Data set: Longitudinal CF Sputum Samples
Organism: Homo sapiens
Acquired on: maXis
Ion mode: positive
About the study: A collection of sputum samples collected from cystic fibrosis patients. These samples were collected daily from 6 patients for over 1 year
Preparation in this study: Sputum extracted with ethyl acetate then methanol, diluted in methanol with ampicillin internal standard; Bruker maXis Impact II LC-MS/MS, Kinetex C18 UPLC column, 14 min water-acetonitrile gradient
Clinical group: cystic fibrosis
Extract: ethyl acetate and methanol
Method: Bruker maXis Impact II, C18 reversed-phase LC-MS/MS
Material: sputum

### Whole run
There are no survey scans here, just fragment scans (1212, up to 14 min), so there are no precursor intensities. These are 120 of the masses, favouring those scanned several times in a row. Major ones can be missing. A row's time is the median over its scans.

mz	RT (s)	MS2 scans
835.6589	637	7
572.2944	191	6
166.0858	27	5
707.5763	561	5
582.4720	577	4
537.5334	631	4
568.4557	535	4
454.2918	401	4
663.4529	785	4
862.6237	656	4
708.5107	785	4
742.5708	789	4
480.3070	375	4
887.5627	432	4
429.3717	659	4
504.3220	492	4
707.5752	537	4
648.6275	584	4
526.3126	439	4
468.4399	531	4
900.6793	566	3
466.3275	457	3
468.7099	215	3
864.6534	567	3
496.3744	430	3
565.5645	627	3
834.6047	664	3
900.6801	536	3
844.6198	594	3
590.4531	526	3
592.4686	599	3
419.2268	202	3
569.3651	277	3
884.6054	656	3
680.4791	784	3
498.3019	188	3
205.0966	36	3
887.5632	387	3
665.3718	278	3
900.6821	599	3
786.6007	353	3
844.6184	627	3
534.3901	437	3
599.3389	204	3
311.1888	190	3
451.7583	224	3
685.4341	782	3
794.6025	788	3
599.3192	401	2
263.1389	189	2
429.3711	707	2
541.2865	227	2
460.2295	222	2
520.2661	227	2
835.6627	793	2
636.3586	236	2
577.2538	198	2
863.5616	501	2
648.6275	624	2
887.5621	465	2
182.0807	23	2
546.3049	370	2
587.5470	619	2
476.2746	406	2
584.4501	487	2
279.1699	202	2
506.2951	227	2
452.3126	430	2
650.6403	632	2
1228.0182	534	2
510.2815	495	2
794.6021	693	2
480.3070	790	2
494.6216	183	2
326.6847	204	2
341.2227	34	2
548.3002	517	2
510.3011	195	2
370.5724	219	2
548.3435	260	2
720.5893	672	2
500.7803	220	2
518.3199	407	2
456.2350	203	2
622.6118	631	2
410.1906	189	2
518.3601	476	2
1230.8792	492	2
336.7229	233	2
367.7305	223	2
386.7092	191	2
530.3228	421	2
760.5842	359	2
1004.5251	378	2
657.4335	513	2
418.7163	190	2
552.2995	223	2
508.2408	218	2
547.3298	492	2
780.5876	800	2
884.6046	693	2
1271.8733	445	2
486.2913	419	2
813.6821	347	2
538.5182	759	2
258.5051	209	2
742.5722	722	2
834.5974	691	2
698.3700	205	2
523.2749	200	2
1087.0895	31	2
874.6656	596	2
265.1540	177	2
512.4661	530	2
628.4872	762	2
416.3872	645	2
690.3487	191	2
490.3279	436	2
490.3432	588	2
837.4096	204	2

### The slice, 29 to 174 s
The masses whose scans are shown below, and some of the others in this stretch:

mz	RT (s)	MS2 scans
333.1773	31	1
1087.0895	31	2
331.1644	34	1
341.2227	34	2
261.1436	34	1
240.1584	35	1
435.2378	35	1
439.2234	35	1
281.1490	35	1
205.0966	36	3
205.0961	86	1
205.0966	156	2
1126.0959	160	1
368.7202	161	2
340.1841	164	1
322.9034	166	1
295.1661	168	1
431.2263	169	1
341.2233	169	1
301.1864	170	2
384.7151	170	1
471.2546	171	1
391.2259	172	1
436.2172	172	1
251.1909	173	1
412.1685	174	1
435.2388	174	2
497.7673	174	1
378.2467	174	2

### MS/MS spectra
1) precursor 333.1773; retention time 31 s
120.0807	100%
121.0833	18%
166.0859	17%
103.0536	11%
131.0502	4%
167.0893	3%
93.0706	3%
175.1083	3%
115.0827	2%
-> Low-mass fragments fit 120.0807 C8H10N+, 103.0536 C8H7+.

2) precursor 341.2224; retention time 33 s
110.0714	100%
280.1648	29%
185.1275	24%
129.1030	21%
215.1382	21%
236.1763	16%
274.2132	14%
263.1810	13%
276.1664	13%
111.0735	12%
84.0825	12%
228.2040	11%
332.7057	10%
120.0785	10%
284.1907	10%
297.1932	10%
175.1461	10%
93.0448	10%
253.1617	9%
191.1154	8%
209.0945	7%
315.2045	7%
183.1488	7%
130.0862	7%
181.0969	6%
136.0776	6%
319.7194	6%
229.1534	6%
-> Low-mass fragments fit 130.0862 C6H12NO2+, 93.0448 C5H5N2+.

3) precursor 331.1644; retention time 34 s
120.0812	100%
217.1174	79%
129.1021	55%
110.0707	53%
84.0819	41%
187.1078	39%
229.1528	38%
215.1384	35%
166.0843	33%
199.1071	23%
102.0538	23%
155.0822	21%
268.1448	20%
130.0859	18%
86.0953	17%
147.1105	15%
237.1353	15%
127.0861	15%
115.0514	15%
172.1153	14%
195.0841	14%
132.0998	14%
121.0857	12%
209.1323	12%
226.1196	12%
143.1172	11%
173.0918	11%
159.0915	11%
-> Ion formula probably C18H23N2O4+.
Annotated peaks: 237.1353 C13H19NO3+•; 226.1196 C12H18O4+•; 217.1174 C9H17N2O4+; 215.1384 C10H19N2O3+; 209.1323 C16H17+; 199.1071 C9H15N2O3+; 187.1078 C8H15N2O3+; 173.0918 C7H13N2O3+; 159.0915 C10H11N2+; 143.1172 C7H15N2O+; 130.0859 C6H12NO2+; 129.1021 C6H13N2O+; 127.0861 C6H11N2O+; 120.0812 C8H10N+; 102.0538 C4H8NO2+; 86.0953 C5H12N+

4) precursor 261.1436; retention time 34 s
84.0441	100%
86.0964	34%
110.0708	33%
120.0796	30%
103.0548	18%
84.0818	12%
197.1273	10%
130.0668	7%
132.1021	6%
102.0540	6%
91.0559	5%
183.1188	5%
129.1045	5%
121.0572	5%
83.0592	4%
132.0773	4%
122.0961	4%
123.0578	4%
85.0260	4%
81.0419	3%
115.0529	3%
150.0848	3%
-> Ion C11H21N2O5+, likely [M+H]+ of C11H20N2O5; structure open. Likely class: Carboxylic acids and derivatives. This scan alone may not settle the call.
Chance of each structure for C11H20N2O5 [M+H]+: Glu-Leu, CC(C)CC(NC(=O)C(N)CCC(=O)O)C(=O)O: 0.45; glutamylisoleucine, CCC(C)C(NC(=O)C(N)CCC(=O)O)C(=O)O: 0.04; other: 0.51
Annotated peaks: 197.1273 C10H17N2O2+ loss of CH2O2 + H2O; 132.1021 C6H14NO2+; 120.0796 C8H10N+; 103.0548 C8H7+; 102.0540 C4H8NO2+; 86.0964 C5H12N+; 84.0441 C4H6NO+; 83.0592 C4H7N2+

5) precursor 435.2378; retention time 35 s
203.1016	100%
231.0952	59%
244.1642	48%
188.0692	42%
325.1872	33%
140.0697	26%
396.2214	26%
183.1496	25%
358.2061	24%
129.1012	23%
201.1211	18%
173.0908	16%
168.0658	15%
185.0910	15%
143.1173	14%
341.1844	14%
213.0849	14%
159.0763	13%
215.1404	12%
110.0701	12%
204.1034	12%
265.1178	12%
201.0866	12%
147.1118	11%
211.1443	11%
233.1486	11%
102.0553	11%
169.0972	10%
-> Low-mass fragments fit 169.0972 C8H13N2O2+, 159.0763 C6H11N2O3+, 143.1173 C7H15N2O+, 102.0553 C4H8NO2+.

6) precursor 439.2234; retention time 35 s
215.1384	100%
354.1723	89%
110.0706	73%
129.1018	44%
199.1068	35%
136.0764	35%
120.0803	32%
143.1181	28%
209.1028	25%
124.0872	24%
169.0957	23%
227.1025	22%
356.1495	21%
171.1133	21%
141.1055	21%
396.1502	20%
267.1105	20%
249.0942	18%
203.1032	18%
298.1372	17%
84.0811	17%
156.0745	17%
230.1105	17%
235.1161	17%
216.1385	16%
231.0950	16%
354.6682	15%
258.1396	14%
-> Low-mass fragments fit 143.1181 C7H15N2O+, 129.1018 C6H13N2O+, 120.0803 C8H10N+, 110.0706 C5H8N3+, 84.0811 C5H10N+.

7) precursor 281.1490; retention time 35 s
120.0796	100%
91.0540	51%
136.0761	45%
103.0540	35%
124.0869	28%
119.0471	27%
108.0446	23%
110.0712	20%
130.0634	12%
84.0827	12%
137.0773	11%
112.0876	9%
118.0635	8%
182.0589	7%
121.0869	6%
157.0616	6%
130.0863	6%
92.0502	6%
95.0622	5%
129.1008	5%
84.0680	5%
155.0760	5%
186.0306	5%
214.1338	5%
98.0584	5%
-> [M+H]+ of C14H20N2O4; a weak lead is Tyrosyl-Valine, CC(C)C(NC(=O)C(N)Cc1ccc(O)cc1)C(=O)O or something close to it. Likely class: Carboxylic acids and derivatives. This scan alone may not settle the call.
Annotated peaks: 182.0589 C12H8NO+; 136.0761 C8H10NO+; 130.0863 C6H12NO2+; 120.0796 C8H10N+; 108.0446 C6H6NO+; 103.0540 C8H7+; 92.0502 C6H6N+; 91.0540 C7H7+

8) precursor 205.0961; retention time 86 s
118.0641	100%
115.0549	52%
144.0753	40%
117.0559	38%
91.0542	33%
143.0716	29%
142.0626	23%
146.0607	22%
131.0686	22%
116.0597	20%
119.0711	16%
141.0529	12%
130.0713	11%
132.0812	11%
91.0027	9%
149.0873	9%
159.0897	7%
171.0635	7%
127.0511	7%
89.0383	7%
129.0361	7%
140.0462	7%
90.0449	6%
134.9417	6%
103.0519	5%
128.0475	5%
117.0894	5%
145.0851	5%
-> [M+H]+ of C11H12N2O2, probably Tryptophan, NC(Cc1c[nH]c2ccccc12)C(=O)O. Likely class: Indoles and derivatives. This scan alone may not settle the call.
Chance of each structure for C11H12N2O2 [M+H]+: Tryptophan, NC(Cc1c[nH]c2ccccc12)C(=O)O: 0.77; other: 0.23
Annotated peaks: 146.0607 C9H8NO+ loss of C2H5NO; 143.0716 C10H9N+•; 132.0812 C9H10N+ from *Cc1c[nH]c2ccccc12; 118.0641 C8H8N+ from *c1c[nH]c2ccccc12; 115.0549 C9H7+ loss of C2H6N2O2; 91.0542 C7H7+; 89.0383 C7H5+

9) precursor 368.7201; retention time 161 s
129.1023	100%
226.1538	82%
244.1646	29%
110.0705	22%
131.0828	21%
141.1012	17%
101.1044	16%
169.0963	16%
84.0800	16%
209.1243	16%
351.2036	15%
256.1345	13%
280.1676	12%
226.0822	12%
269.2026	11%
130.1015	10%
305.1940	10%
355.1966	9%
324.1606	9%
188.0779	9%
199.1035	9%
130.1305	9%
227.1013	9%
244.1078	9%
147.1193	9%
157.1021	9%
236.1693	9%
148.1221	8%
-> Low-mass fragments fit 129.1023 C6H13N2O+, 110.0705 C5H8N3+, 84.0800 C5H10N+.

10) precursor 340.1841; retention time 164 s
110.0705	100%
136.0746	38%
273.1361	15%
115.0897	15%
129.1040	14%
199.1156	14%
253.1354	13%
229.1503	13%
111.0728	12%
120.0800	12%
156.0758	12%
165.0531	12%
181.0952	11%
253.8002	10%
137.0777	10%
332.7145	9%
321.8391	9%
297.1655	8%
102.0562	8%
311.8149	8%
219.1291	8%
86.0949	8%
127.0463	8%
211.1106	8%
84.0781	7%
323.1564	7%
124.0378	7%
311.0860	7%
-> Low-mass fragments fit 156.0758 C6H10N3O2+, 120.0800 C8H10N+, 110.0705 C5H8N3+.

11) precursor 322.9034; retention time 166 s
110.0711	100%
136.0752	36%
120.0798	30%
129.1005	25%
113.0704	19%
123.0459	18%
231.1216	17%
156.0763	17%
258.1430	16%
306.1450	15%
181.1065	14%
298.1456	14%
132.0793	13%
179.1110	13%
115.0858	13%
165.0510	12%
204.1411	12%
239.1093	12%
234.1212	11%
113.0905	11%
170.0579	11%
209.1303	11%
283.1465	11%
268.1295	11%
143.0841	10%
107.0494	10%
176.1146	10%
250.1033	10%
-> Low-mass fragments fit 115.0858 C5H11N2O+, 113.0704 C5H9N2O+, 110.0711 C5H8N3+, 107.0494 C7H7O+.

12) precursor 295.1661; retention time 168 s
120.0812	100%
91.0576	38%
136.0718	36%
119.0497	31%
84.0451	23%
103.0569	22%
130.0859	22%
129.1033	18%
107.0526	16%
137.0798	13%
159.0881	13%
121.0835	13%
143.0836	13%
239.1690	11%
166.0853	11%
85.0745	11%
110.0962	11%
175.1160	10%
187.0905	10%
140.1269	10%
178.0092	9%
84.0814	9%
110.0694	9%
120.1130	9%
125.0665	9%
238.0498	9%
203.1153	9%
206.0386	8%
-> Low-mass fragments fit 130.0859 C6H12NO2+, 120.1130 C4H14N3O+, 110.0962 C7H12N+.

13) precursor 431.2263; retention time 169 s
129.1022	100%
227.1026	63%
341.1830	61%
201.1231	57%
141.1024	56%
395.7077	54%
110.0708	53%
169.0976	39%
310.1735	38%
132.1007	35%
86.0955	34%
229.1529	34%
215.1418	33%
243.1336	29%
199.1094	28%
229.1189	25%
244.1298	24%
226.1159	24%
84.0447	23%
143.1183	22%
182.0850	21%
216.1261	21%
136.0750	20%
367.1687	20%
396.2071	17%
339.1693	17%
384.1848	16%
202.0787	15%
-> Low-mass fragments fit 141.1024 C7H13N2O+, 136.0750 C8H10NO+, 129.1022 C6H13N2O+, 110.0708 C5H8N3+, 84.0447 C4H6NO+.

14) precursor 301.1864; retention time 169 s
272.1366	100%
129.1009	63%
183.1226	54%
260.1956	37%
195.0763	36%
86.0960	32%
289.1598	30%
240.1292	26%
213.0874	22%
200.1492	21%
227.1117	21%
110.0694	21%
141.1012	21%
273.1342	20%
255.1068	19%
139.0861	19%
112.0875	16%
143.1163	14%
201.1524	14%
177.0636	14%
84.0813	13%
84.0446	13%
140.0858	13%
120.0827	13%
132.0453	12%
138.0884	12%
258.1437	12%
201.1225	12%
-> Low-mass fragments fit 139.0861 C7H11N2O+, 86.0960 C5H12N+, 84.0446 C4H6NO+.

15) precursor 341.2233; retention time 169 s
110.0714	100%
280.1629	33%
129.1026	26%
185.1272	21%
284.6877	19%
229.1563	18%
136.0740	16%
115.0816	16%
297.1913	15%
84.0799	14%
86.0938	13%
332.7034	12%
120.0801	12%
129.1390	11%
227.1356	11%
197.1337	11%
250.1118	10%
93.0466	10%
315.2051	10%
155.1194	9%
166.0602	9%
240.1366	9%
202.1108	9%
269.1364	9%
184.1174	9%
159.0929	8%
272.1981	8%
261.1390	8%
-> Low-mass fragments fit 120.0801 C8H10N+.

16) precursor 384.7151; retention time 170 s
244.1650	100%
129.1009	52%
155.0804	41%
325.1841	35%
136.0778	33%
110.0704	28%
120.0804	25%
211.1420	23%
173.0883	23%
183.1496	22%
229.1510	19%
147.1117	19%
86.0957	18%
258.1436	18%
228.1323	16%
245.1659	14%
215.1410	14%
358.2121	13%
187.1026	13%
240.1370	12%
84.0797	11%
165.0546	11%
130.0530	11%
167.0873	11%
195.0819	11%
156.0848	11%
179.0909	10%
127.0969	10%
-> Low-mass fragments fit 127.0969 C5H11N4+, 120.0804 C8H10N+, 110.0704 C5H8N3+, 86.0957 C5H12N+.

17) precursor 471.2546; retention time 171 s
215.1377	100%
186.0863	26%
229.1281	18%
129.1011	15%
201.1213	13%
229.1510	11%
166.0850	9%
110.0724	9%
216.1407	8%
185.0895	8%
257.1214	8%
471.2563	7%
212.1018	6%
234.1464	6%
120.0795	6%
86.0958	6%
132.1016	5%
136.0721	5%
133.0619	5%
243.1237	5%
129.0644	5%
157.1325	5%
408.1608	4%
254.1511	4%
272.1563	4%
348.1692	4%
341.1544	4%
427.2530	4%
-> Ion C20H35N6O7+, likely [M+H]+ of C20H34N6O7; structure open. Likely class: Polypeptides. This scan alone may not settle the call.
Annotated peaks: 471.2563 C20H35N6O7+ precursor; 272.1563 C7H22N5O6+; 243.1237 C13H15N4O+; 229.1281 C9H17N4O3+; 215.1377 C10H19N2O3+; 212.1018 C9H14N3O3+; 186.0863 C7H12N3O3+; 166.0850 C9H12NO2+; 157.1325 C8H17N2O+; 136.0721 C3H10N3O3+; 132.1016 C6H14NO2+; 129.1011 C6H13N2O+; 120.0795 C8H10N+; 86.0958 C5H12N+

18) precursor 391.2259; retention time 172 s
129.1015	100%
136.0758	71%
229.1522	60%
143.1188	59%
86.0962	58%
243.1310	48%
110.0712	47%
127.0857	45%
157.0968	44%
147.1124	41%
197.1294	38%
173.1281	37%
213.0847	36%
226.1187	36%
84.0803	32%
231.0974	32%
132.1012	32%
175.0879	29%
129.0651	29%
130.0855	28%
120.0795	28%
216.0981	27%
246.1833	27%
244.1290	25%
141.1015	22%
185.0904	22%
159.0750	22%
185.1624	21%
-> Low-mass fragments fit 173.1281 C8H17N2O2+, 157.0968 C7H13N2O2+, 147.1124 C6H15N2O2+, 141.1015 C7H13N2O+, 136.0758 C8H10NO+, 129.1015 C6H13N2O+, 129.0651 C5H9N2O2+, 110.0712 C5H8N3+, 86.0962 C5H12N+, 84.0803 C5H10N+.

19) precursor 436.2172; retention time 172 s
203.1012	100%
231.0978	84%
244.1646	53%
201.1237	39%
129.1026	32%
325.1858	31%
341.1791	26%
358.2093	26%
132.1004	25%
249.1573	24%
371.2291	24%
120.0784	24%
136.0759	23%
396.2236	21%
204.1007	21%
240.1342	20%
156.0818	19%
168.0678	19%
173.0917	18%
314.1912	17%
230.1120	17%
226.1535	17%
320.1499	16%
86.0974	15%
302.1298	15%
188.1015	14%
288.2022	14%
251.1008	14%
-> Low-mass fragments fit 173.0917 C7H13N2O3+, 136.0759 C8H10NO+.

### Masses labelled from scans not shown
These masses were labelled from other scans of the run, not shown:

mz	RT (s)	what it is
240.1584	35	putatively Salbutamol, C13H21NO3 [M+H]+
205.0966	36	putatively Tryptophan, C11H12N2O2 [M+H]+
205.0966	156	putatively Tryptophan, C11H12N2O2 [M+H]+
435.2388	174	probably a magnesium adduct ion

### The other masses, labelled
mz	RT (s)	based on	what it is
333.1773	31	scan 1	unlabelled
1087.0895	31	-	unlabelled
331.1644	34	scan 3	tentatively C18H23N2O4+
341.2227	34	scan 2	unlabelled
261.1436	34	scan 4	probably C11H20N2O5 [M+H]+
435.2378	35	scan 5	unlabelled
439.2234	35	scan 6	unlabelled
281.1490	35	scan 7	tentatively Tyrosyl-Valine or an isomer, C14H20N2O4 [M+H]+
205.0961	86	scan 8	likely Tryptophan, C11H12N2O2 [M+H]+
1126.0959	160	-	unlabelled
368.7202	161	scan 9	unlabelled
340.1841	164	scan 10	unlabelled
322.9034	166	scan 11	unlabelled
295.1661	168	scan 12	unlabelled
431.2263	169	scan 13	unlabelled
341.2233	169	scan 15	unlabelled
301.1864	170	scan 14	unlabelled
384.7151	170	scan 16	unlabelled
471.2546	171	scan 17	probably C20H34N6O7 [M+H]+
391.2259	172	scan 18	unlabelled
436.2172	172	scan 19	unlabelled
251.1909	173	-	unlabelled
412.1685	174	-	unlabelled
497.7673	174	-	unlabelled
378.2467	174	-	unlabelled